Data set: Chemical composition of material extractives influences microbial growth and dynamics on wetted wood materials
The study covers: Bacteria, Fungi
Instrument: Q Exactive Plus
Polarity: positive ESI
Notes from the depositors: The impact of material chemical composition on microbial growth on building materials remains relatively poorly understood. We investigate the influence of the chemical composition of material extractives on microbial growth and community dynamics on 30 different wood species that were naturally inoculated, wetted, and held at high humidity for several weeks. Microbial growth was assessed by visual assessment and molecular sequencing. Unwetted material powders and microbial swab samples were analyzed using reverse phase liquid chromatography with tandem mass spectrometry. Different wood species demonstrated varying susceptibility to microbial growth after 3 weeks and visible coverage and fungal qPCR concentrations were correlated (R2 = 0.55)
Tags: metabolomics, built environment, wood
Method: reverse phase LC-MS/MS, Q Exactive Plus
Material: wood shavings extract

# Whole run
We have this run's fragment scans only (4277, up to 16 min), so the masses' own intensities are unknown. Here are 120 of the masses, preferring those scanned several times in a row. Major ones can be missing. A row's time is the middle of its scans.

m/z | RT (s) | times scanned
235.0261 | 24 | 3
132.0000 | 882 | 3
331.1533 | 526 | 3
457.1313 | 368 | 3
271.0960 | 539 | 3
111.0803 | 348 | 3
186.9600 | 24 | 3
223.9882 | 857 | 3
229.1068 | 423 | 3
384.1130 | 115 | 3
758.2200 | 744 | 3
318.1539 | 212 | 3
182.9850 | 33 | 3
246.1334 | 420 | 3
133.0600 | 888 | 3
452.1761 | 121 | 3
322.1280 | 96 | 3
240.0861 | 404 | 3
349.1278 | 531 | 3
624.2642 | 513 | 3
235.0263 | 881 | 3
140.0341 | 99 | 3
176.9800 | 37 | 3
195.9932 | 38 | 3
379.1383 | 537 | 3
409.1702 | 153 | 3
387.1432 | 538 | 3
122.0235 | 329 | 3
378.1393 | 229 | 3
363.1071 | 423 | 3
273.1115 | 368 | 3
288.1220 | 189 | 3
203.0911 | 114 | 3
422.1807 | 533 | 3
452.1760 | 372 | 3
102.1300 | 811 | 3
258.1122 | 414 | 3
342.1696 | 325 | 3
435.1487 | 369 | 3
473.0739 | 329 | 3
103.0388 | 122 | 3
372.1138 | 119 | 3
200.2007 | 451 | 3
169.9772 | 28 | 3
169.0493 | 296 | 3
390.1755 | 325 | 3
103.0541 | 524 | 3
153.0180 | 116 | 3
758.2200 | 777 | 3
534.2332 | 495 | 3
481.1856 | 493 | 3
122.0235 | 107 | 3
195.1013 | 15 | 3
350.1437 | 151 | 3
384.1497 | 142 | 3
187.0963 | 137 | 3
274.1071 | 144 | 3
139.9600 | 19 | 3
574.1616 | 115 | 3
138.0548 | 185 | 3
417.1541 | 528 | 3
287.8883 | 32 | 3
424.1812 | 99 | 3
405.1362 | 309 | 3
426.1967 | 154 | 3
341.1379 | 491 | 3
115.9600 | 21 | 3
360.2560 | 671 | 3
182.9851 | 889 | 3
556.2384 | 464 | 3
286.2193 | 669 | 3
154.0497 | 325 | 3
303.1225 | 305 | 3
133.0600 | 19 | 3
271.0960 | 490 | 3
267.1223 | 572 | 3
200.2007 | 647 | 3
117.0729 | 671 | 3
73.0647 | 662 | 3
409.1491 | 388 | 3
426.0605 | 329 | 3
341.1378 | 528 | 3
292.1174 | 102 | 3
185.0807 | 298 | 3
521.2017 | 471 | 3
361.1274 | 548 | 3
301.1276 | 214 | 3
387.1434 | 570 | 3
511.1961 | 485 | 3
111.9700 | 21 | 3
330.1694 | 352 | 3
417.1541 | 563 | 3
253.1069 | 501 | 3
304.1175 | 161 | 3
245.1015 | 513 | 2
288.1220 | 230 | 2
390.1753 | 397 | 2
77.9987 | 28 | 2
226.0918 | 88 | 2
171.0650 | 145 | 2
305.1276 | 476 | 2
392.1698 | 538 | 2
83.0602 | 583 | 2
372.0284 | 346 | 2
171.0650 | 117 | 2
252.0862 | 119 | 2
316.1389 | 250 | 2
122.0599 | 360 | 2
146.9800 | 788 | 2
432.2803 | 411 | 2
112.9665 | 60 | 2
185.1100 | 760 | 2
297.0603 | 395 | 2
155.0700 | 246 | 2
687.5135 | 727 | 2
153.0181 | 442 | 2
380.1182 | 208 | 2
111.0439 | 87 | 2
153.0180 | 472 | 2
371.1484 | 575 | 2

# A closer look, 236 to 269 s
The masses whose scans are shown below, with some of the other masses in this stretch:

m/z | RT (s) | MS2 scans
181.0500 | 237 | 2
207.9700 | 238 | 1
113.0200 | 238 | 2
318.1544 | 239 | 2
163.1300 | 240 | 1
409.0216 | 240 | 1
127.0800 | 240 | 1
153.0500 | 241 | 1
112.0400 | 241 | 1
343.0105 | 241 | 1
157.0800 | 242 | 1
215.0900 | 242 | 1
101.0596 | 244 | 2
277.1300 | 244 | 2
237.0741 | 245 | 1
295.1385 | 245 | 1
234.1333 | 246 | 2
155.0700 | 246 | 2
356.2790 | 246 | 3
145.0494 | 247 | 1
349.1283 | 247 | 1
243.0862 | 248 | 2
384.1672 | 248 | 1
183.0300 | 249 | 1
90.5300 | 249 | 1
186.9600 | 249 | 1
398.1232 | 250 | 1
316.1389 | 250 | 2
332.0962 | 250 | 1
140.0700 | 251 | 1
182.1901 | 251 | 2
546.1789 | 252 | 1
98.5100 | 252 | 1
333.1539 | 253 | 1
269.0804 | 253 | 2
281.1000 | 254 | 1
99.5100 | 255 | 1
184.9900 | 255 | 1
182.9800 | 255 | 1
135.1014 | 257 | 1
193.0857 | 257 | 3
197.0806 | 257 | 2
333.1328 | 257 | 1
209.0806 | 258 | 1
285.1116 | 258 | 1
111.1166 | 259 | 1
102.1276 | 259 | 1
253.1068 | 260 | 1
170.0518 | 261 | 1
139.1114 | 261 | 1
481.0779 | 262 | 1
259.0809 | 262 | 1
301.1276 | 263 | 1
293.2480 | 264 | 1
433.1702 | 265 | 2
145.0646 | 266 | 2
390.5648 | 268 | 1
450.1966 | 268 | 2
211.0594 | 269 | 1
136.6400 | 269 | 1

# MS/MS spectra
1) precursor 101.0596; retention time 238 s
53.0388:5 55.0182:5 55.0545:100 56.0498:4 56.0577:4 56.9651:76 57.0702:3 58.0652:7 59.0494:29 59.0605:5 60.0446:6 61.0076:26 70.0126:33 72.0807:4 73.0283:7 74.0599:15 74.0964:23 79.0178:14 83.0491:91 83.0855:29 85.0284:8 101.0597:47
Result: The ion is C5H9O2+. May be an in-source fragment.
Assigned peaks:
- 53.0388 C4H5+ (loss of CH4O2)
- 55.0182 C3H3O+ (loss of C2H6O)
- 55.0545 C4H7+ (loss of CH2O2)
- 59.0494 C3H7O+ (loss of C2H2O)
- 73.0283 C3H5O2+ (loss of C2H4)
- 83.0491 C5H7O+ (loss of H2O)
- 85.0284 C4H5O2+ (loss of CH4)
- 101.0597 C5H9O2+ (precursor)

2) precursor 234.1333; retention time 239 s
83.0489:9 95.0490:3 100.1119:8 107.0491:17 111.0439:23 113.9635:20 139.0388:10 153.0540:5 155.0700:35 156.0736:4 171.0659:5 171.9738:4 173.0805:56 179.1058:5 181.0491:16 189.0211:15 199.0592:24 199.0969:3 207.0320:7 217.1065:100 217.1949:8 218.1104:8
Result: [M+NH4]+ of C10H16O5; best candidate, uncertain: Lactone G (AA-DEG), O=C1CCCCC(=O)OCCOCCO1.
Possible structures for C10H16O5 [M+NH4]+ (probability):
- Lactone G (AA-DEG), O=C1CCCCC(=O)OCCOCCO1, p=51%
- something else, p=49%
Assigned peaks:
- 83.0489 C5H7O+ (loss of C5H13NO4)
- 107.0491 C7H7O+
- 111.0439 C6H7O2+
- 139.0388 C7H7O3+
- 153.0540 C8H9O3+
- 155.0700 C8H11O3+
- 171.0659 C8H11O4+
- 173.0805 C8H13O4+ (loss of C2H7NO)
- 217.1065 C10H17O5+ (loss of NH3)

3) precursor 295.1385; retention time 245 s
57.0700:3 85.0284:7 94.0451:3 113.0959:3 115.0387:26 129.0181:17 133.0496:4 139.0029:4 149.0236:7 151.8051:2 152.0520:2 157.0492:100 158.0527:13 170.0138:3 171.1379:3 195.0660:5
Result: Likely formula C12H22O8 ([M+H]+, ion C12H23O8+).
Assigned peaks:
- 85.0284 C4H5O2+
- 115.0387 C5H7O3+ (loss of C7H16O5)
- 129.0181 C5H5O4+
- 149.0236 C8H5O3+
- 157.0492 C7H9O4+

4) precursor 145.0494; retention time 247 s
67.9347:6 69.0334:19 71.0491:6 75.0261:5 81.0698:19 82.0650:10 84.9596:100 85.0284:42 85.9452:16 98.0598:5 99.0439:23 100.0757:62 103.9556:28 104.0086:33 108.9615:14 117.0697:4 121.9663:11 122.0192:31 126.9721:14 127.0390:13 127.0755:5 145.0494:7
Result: Best ion formula, uncertain: C6H9O4+. Much of the strong signal is not assigned to this ion.

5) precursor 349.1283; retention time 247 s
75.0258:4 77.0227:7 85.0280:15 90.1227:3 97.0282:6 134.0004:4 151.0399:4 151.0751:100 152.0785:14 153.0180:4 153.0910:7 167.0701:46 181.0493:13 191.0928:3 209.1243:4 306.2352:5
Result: Likely formula C18H20O7 ([M+H]+, ion C18H21O7+).
Assigned peaks:
- 77.0227 C2H5O3+
- 85.0280 C4H5O2+
- 97.0282 C5H5O2+
- 151.0751 C9H11O2+ (loss of C9H10O5)
- 153.0180 C7H5O4+ (loss of C11H16O3)
- 153.0910 C9H13O2+ (loss of C9H8O5)
- 167.0701 C9H11O3+ (loss of C9H10O4)
- 181.0493 C9H9O4+ (loss of C9H12O3)

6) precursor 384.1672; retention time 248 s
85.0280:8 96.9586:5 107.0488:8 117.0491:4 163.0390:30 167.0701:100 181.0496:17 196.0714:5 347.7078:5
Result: Fragments with one fitting formula: 107.0488 C7H7O+, 85.0280 C4H5O2+. No confident formula. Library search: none.

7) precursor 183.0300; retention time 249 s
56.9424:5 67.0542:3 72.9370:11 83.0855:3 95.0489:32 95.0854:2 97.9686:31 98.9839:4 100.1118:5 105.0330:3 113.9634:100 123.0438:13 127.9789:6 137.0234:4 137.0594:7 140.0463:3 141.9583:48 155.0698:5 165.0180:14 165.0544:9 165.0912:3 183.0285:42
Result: Fragments with one fitting formula: 123.0438 C7H7O2+, 95.0489 C6H7O+. No confident formula. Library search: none.

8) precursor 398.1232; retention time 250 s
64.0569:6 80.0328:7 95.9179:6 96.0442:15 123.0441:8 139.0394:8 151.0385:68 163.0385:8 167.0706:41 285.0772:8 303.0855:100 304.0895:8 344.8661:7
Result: Formula only (level 4): ion C21H20NO7+; adduct uncertain.
Assigned peaks:
- 96.0442 C5H6NO+
- 123.0441 C7H7O2+
- 139.0394 C7H7O3+
- 151.0385 C8H7O3+
- 163.0385 C9H7O3+
- 167.0706 C9H11O3+
- 303.0855 C16H15O6+ (loss of C5H5NO)

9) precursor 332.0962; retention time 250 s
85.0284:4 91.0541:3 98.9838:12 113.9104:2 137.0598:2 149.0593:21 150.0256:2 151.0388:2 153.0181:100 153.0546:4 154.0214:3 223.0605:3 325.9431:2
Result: Formula candidates: C13H18NO9+, score 0.25. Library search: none.

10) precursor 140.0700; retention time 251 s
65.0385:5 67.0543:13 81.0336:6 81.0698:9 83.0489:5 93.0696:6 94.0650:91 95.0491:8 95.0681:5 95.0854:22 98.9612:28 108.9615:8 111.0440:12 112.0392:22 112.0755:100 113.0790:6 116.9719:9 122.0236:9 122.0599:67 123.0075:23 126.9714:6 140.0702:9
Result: The ion is C7H10NO2+.
Assigned peaks:
- 65.0385 C5H5+ (loss of C2H5NO2)
- 67.0543 C5H7+ (loss of C2H3NO2)
- 81.0336 C5H5O+ (loss of C2H5NO)
- 81.0698 C6H9+ (loss of CHNO2)
- 83.0489 C5H7O+ (loss of C2H3NO)
- 94.0650 C6H8N+ (loss of CH2O2)
- 95.0491 C6H7O+ (loss of CH3NO)
- 111.0440 C6H7O2+ (loss of CH3N)
- 112.0392 C5H6NO2+ (loss of C2H4)
- 112.0755 C6H10NO+ (loss of CO)
- 122.0599 C7H8NO+ (loss of H2O)
- 140.0702 C7H10NO2+ (precursor)

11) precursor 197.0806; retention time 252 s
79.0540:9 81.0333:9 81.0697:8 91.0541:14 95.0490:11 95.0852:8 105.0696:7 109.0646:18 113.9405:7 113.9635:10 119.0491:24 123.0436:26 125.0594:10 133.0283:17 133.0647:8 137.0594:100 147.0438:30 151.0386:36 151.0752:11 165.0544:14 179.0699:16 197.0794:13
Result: The ion is C10H13O4+.
Assigned peaks:
- 79.0540 C6H7+ (loss of C4H6O4)
- 81.0333 C5H5O+ (loss of C5H8O3)
- 81.0697 C6H9+ (loss of C4H4O4)
- 91.0541 C7H7+ (loss of C3H6O4)
- 95.0490 C6H7O+ (loss of C4H6O3)
- 95.0852 C7H11+ (loss of C3H2O4)
- 105.0696 C8H9+ (loss of C2H4O4)
- 109.0646 C7H9O+ (loss of C3H4O3)
- 119.0491 C8H7O+ (loss of C2H6O3)
- 123.0436 C7H7O2+ (loss of C3H6O2)
- 125.0594 C7H9O2+ (loss of C3H4O2)
- 133.0283 C8H5O2+
- 133.0647 C9H9O+ (loss of CH2O2 + H2O)
- 137.0594 C8H9O2+ (loss of C2H4O2)
- 147.0438 C9H7O2+
- 151.0386 C8H7O3+ (loss of C2H6O)
- 151.0752 C9H11O2+ (loss of CH2O2)
- 165.0544 C9H9O3+ (loss of CH4O)
- 179.0699 C10H11O3+ (loss of H2O)
- 197.0794 C10H13O4+ (precursor)

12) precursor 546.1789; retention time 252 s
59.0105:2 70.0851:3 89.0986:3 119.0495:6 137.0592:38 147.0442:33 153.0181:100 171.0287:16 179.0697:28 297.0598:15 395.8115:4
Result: Likely formula C23H28O14 ([M+NH4]+, ion C23H32NO14+).
Possible structures for C23H28O14 [M+NH4]+ (probability):
- Debenzoylgalloylpaeoniflorin, CC12CC3(O)OC(O1)C1(CO)C3CC21OC1OC(COC(=O)c2cc(O)c(O)c(O)c2)C(O)C(O)C1O, p=19%
- COc1cc(C(O)C(CO)OC2OC(COC(=O)c3cc(O)c(O)c(O)c3)C(O)C(O)C2O)ccc1O, p=13%
- COc1ccc(C(O)C(O)CO)cc1OC1OC(COC(=O)c2cc(O)c(O)c(O)c2)C(O)C(O)C1O, p=6%
- CC12CC(O)C3CC1(OC1OC(COC(=O)c4cc(O)c(O)c(O)c4)C(O)C(O)C1O)C3(CO)C(=O)O2, p=5%
- COc1cc(C(O)C(O)CO)ccc1OC1OC(COC(=O)c2cc(O)c(O)c(O)c2)C(O)C(O)C1O (in silico), p=4%
- something else, p=53%
Assigned peaks:
- 119.0495 C8H7O+
- 137.0592 C8H9O2+
- 147.0442 C9H7O2+
- 153.0181 C7H5O4+
- 171.0287 C7H7O5+
- 179.0697 C10H11O3+
- 297.0598 C13H13O8+

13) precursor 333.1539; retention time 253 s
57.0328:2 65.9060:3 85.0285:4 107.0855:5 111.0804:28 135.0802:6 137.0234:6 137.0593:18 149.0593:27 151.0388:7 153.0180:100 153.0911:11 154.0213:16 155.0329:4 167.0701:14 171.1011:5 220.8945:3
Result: Best ion formula, uncertain: C15H25O8+.
Assigned peaks:
- 107.0855 C8H11+
- 111.0804 C7H11O+
- 135.0802 C9H11O+ (loss of C6H14O7)
- 137.0234 C7H5O3+
- 137.0593 C8H9O2+ (loss of C7H16O6)
- 149.0593 C9H9O2+
- 151.0388 C8H7O3+
- 153.0180 C7H5O4+
- 153.0911 C9H13O2+ (loss of C6H12O6)
- 167.0701 C9H11O3+ (loss of C6H14O5)
- 171.1011 C9H15O3+ (loss of C6H10O5)

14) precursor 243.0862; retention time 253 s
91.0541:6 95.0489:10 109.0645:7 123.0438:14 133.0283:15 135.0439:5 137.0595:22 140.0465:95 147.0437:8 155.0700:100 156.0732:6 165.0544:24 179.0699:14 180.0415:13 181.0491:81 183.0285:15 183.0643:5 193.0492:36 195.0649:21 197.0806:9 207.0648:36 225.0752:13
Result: Likely formula C11H14O6 ([M+H]+, ion C11H15O6+). Likely class: Organooxygen compounds.
Possible structures for C11H14O6 [M+H]+ (probability):
- 2,3-dihydroxy-1-(4-hydroxy-3,5-dimethoxyphenyl)propan-1-one, COc1cc(C(=O)C(O)CO)cc(OC)c1O, p=48%
- methyl 2-hydroxy-2-(4-hydroxy-3,5-dimethoxyphenyl)acetate, COC(=O)C(O)c1cc(OC)c(O)c(OC)c1, p=4%
- something else, p=48%
Assigned peaks:
- 91.0541 C7H7+ (loss of C4H8O6)
- 95.0489 C6H7O+ (loss of C5H8O5)
- 109.0645 C7H9O+ (loss of C4H6O5)
- 123.0438 C7H7O2+ (loss of C4H8O4)
- 133.0283 C8H5O2+
- 135.0439 C8H7O2+ (loss of C3H8O4)
- 137.0595 C8H9O2+ (loss of C3H6O4)
- 140.0465 C7H8O3+•
- 147.0437 C9H7O2+
- 155.0700 C8H11O3+ (loss of C3H4O3)
- 165.0544 C9H9O3+ (loss of C2H6O3)
- 179.0699 C10H11O3+ (loss of CH2O2 + H2O)
- 180.0415 C9H8O4+•
- 181.0491 C9H9O4+ (loss of C2H6O2)
- 183.0285 C8H7O5+ (loss of C3H8O)
- 183.0643 C9H11O4+ (loss of C2H4O2)
- 193.0492 C10H9O4+
- 195.0649 C10H11O4+ (loss of CH4O2)
- 197.0806 C10H13O4+ (loss of CH2O2)
- 207.0648 C11H11O4+ (loss of 2 H2O)
- 225.0752 C11H13O5+ (loss of H2O)

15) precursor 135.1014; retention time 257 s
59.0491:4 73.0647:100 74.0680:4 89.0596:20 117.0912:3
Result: The ion is C6H15O3+. Likely class: Organooxygen compounds.
Assigned peaks:
- 59.0491 C3H7O+ (loss of C3H8O2)
- 73.0647 C4H9O+ (loss of C2H6O2)
- 89.0596 C4H9O2+ (loss of C2H6O)

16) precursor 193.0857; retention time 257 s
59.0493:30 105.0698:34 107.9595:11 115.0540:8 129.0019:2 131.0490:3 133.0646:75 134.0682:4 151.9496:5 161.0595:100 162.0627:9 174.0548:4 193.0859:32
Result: The ion is C11H13O3+.
Assigned peaks:
- 59.0493 C3H7O+ (loss of C8H6O2)
- 105.0698 C8H9+ (loss of C3H4O3)
- 115.0540 C9H7+ (loss of C2H6O3)
- 133.0646 C9H9O+ (loss of C2H4O2)
- 161.0595 C10H9O2+ (loss of CH4O)
- 193.0859 C11H13O3+ (precursor)

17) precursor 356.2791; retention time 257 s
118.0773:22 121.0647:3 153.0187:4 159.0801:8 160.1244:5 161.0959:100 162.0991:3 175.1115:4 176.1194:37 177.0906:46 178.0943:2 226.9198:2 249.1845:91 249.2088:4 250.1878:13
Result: [M+NH4]+ of C20H34O4; best candidate, uncertain: 1,4-bis(2-tert-butylperoxypropan-2-yl)benzene, CC(C)(C)OOC(C)(C)c1ccc(C(C)(C)OOC(C)(C)C)cc1.
Possible structures for C20H34O4 [M+NH4]+ (probability):
- 1,4-bis(2-tert-butylperoxypropan-2-yl)benzene, CC(C)(C)OOC(C)(C)c1ccc(C(C)(C)OOC(C)(C)C)cc1, p=57%
- something else, p=43%
Assigned peaks:
- 118.0773 C9H10+•
- 159.0801 C11H11O+
- 161.0959 C11H13O+
- 176.1194 C12H16O+•
- 177.0906 C11H13O2+

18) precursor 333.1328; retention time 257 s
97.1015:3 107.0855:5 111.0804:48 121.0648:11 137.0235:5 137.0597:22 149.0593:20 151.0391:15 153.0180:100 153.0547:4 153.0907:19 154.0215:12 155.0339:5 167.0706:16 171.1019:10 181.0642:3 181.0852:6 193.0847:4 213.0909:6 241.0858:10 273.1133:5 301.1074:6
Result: The ion is C18H21O6+.
Assigned peaks:
- 107.0855 C8H11+
- 111.0804 C7H11O+
- 121.0648 C8H9O+
- 137.0235 C7H5O3+ (loss of C11H16O3)
- 137.0597 C8H9O2+ (loss of C10H12O4)
- 149.0593 C9H9O2+ (loss of C9H12O4)
- 151.0391 C8H7O3+ (loss of C10H14O3)
- 153.0180 C7H5O4+ (loss of C11H16O2)
- 153.0907 C9H13O2+ (loss of C9H8O4)
- 155.0339 C7H7O4+ (loss of C11H14O2)
- 167.0706 C9H11O3+ (loss of C9H10O3)
- 171.1019 C9H15O3+ (loss of C9H6O3)
- 181.0852 C10H13O3+ (loss of C8H8O3)
- 213.0909 C14H13O2+ (loss of C4H8O4)
- 241.0858 C15H13O3+ (loss of C3H8O3)
- 301.1074 C17H17O5+ (loss of CH4O)

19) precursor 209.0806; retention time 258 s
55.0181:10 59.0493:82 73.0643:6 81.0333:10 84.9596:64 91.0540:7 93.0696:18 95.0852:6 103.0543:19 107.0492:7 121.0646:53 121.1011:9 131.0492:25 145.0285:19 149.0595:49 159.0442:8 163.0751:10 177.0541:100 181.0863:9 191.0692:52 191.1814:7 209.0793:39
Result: The ion is C11H13O4+.
Possible structures for C11H12O4 [M+H]+ (probability):
- Sinapaldehyde, COc1cc(C=CC=O)cc(OC)c1O, p=19%
- Methyl ferulate, COC(=O)C=Cc1ccc(O)c(OC)c1, p=6%
- something else, p=75%
Assigned peaks:
- 55.0181 C3H3O+ (loss of C8H10O3)
- 59.0493 C3H7O+ (loss of C8H6O3)
- 73.0643 C4H9O+ (loss of C7H4O3)
- 81.0333 C5H5O+ (loss of C6H8O3)
- 91.0540 C7H7+ (loss of C4H6O4)
- 93.0696 C7H9+ (loss of C4H4O4)
- 95.0852 C7H11+ (loss of C4H2O4)
- 103.0543 C8H7+ (loss of C3H6O4)
- 107.0492 C7H7O+ (loss of C4H6O3)
- 121.0646 C8H9O+ (loss of C3H4O3)
- 121.1011 C9H13+ (loss of C2O4)
- 131.0492 C9H7O+ (loss of C2H6O3)
- 145.0285 C9H5O2+
- 149.0595 C9H9O2+ (loss of C2H4O2)
- 159.0442 C10H7O2+
- 163.0751 C10H11O2+ (loss of CH2O2)
- 177.0541 C10H9O3+ (loss of CH4O)
- 181.0863 C10H13O3+ (loss of CO)
- 191.0692 C11H11O3+ (loss of H2O)
- 209.0793 C11H13O4+ (precursor)

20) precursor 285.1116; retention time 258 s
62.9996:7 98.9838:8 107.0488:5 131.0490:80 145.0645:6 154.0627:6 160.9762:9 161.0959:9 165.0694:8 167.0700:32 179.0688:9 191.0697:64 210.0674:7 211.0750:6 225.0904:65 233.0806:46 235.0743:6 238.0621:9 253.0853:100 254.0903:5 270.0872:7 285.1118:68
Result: The ion is C17H17O4+.
Assigned peaks:
- 107.0488 C7H7O+ (loss of C10H10O3)
- 131.0490 C9H7O+ (loss of C8H10O3)
- 145.0645 C10H9O+ (loss of C7H8O3)
- 161.0959 C11H13O+ (loss of C6H4O3)
- 165.0694 C13H9+ (loss of C4H8O4)
- 167.0700 C9H11O3+ (loss of C8H6O)
- 191.0697 C11H11O3+ (loss of C6H6O)
- 211.0750 C14H11O2+ (loss of C3H6O2)
- 225.0904 C15H13O2+ (loss of C2H4O2)
- 233.0806 C13H13O4+ (loss of C4H4)
- 235.0743 C16H11O2+
- 253.0853 C16H13O3+ (loss of CH4O)
- 285.1118 C17H17O4+ (precursor)

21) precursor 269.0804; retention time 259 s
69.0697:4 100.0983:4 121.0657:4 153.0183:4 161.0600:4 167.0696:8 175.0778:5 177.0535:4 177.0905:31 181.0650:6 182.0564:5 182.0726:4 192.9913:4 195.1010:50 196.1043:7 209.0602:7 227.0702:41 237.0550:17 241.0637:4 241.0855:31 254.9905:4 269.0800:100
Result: The ion is C16H13O4+.

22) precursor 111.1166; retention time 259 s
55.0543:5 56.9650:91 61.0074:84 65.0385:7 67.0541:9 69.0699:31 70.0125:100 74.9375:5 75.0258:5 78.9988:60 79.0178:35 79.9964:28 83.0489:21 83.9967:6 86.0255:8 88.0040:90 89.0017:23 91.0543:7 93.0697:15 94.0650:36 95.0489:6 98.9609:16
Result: Best ion formula, uncertain: C8H15+. May be an in-source fragment. Much of the strong signal is not assigned to this ion.

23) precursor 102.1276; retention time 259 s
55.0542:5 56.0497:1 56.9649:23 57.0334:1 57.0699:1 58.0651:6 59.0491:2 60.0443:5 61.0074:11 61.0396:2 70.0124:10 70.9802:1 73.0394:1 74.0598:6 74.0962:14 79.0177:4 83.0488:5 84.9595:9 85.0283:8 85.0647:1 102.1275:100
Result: The ion is C6H16N+.

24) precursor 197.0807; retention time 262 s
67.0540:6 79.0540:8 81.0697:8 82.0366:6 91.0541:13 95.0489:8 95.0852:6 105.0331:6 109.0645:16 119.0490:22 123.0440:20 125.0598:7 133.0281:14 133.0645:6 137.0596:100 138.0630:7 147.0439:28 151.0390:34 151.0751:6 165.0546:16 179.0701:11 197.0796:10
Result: The ion is C10H13O4+.
Assigned peaks:
- 67.0540 C5H7+ (loss of C5H6O4)
- 79.0540 C6H7+ (loss of C4H6O4)
- 81.0697 C6H9+ (loss of C4H4O4)
- 91.0541 C7H7+ (loss of C3H6O4)
- 95.0489 C6H7O+ (loss of C4H6O3)
- 95.0852 C7H11+ (loss of C3H2O4)
- 105.0331 C7H5O+ (loss of C3H8O3)
- 109.0645 C7H9O+ (loss of C3H4O3)
- 119.0490 C8H7O+ (loss of C2H6O3)
- 123.0440 C7H7O2+ (loss of C3H6O2)
- 125.0598 C7H9O2+ (loss of C3H4O2)
- 133.0281 C8H5O2+
- 133.0645 C9H9O+ (loss of CH2O2 + H2O)
- 137.0596 C8H9O2+ (loss of C2H4O2)
- 147.0439 C9H7O2+
- 151.0390 C8H7O3+ (loss of C2H6O)
- 151.0751 C9H11O2+ (loss of CH2O2)
- 165.0546 C9H9O3+ (loss of CH4O)
- 179.0701 C10H11O3+ (loss of H2O)
- 197.0796 C10H13O4+ (precursor)

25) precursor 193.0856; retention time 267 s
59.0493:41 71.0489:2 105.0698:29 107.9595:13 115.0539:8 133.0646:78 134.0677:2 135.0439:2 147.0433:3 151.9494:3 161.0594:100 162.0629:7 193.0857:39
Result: The ion is C11H13O3+. Likely class: Phenols.
Assigned peaks:
- 59.0493 C3H7O+ (loss of C8H6O2)
- 105.0698 C8H9+ (loss of C3H4O3)
- 115.0539 C9H7+ (loss of C2H6O3)
- 133.0646 C9H9O+ (loss of C2H4O2)
- 161.0594 C10H9O2+ (loss of CH4O)
- 193.0857 C11H13O3+ (precursor)

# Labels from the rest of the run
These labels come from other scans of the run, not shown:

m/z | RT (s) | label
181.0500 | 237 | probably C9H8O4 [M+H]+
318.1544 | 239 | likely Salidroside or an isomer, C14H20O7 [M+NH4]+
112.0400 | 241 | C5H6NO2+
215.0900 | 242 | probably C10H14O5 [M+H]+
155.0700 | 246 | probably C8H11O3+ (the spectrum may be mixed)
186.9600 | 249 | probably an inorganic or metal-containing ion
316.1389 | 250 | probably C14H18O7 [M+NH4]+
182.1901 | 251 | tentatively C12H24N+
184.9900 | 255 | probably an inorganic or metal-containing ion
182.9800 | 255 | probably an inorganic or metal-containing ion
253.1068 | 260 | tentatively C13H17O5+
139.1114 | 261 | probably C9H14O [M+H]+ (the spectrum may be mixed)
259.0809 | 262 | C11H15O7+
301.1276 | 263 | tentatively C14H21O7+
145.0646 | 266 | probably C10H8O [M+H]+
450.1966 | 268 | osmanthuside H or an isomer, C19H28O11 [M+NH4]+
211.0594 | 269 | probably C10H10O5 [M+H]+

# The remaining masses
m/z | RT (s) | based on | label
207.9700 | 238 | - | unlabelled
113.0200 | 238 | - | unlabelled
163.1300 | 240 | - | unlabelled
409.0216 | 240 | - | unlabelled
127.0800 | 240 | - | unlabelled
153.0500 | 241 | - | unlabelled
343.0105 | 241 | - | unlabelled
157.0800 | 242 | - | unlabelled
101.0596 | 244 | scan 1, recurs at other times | C5H9O2+ (perhaps background, or a peak's tail)
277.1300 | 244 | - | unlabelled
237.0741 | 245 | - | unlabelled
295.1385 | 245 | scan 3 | probably C12H22O8 [M+H]+
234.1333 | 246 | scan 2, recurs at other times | tentatively Lactone G (AA-DEG), C10H16O5 [M+NH4]+, usually a lab contaminant (perhaps background, or a peak's tail)
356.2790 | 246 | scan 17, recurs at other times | tentatively 1,4-bis(2-tert-butylperoxypropan-2-yl)benzene, C20H34O4 [M+NH4]+, usually a lab contaminant (perhaps background, or a peak's tail)
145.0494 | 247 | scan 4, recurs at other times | tentatively C6H9O4+ (the spectrum may be mixed) (perhaps background, or a peak's tail)
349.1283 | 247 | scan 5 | probably C18H20O7 [M+H]+
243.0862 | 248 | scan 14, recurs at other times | probably C11H14O6 [M+H]+ (perhaps background, or a peak's tail)
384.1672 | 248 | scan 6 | unlabelled
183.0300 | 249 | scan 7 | unlabelled
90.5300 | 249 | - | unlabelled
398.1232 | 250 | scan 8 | C21H20NO7+
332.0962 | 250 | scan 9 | unlabelled
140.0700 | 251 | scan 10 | C7H10NO2+
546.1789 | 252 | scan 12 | probably C23H28O14 [M+NH4]+
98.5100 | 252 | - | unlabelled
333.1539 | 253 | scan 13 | tentatively C15H25O8+
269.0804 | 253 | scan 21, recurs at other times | probably C16H13O4+ (perhaps background, or a peak's tail)
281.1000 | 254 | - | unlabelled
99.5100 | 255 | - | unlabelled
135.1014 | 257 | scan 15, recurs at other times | C6H15O3+ (perhaps background, or a peak's tail)
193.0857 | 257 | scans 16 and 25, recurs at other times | C11H13O3+ (perhaps background, or a peak's tail)
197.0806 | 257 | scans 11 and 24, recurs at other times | C10H13O4+ (perhaps background, or a peak's tail)
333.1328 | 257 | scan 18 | C18H21O6+
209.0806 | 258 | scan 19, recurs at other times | C11H13O4+ (perhaps background, or a peak's tail)
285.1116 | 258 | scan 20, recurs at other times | C17H17O4+ (perhaps background, or a peak's tail)
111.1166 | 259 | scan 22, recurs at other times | tentatively C8H15+ (the spectrum may be mixed) (perhaps background, or a peak's tail)
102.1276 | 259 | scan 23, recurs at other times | probably C6H16N+ (perhaps background, or a peak's tail)
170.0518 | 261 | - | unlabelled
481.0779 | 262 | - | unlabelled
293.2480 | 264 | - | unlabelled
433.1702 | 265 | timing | probably [M+H]+ of the molecule that gives 450.1966 (osmanthuside H or an isomer)
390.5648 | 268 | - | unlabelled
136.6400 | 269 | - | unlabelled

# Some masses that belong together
- At 268 s, 2 masses probably come from one molecule, osmanthuside H or an isomer (C19H28O11): 450.1966 [M+NH4]+ and 433.1702 [M+H]+.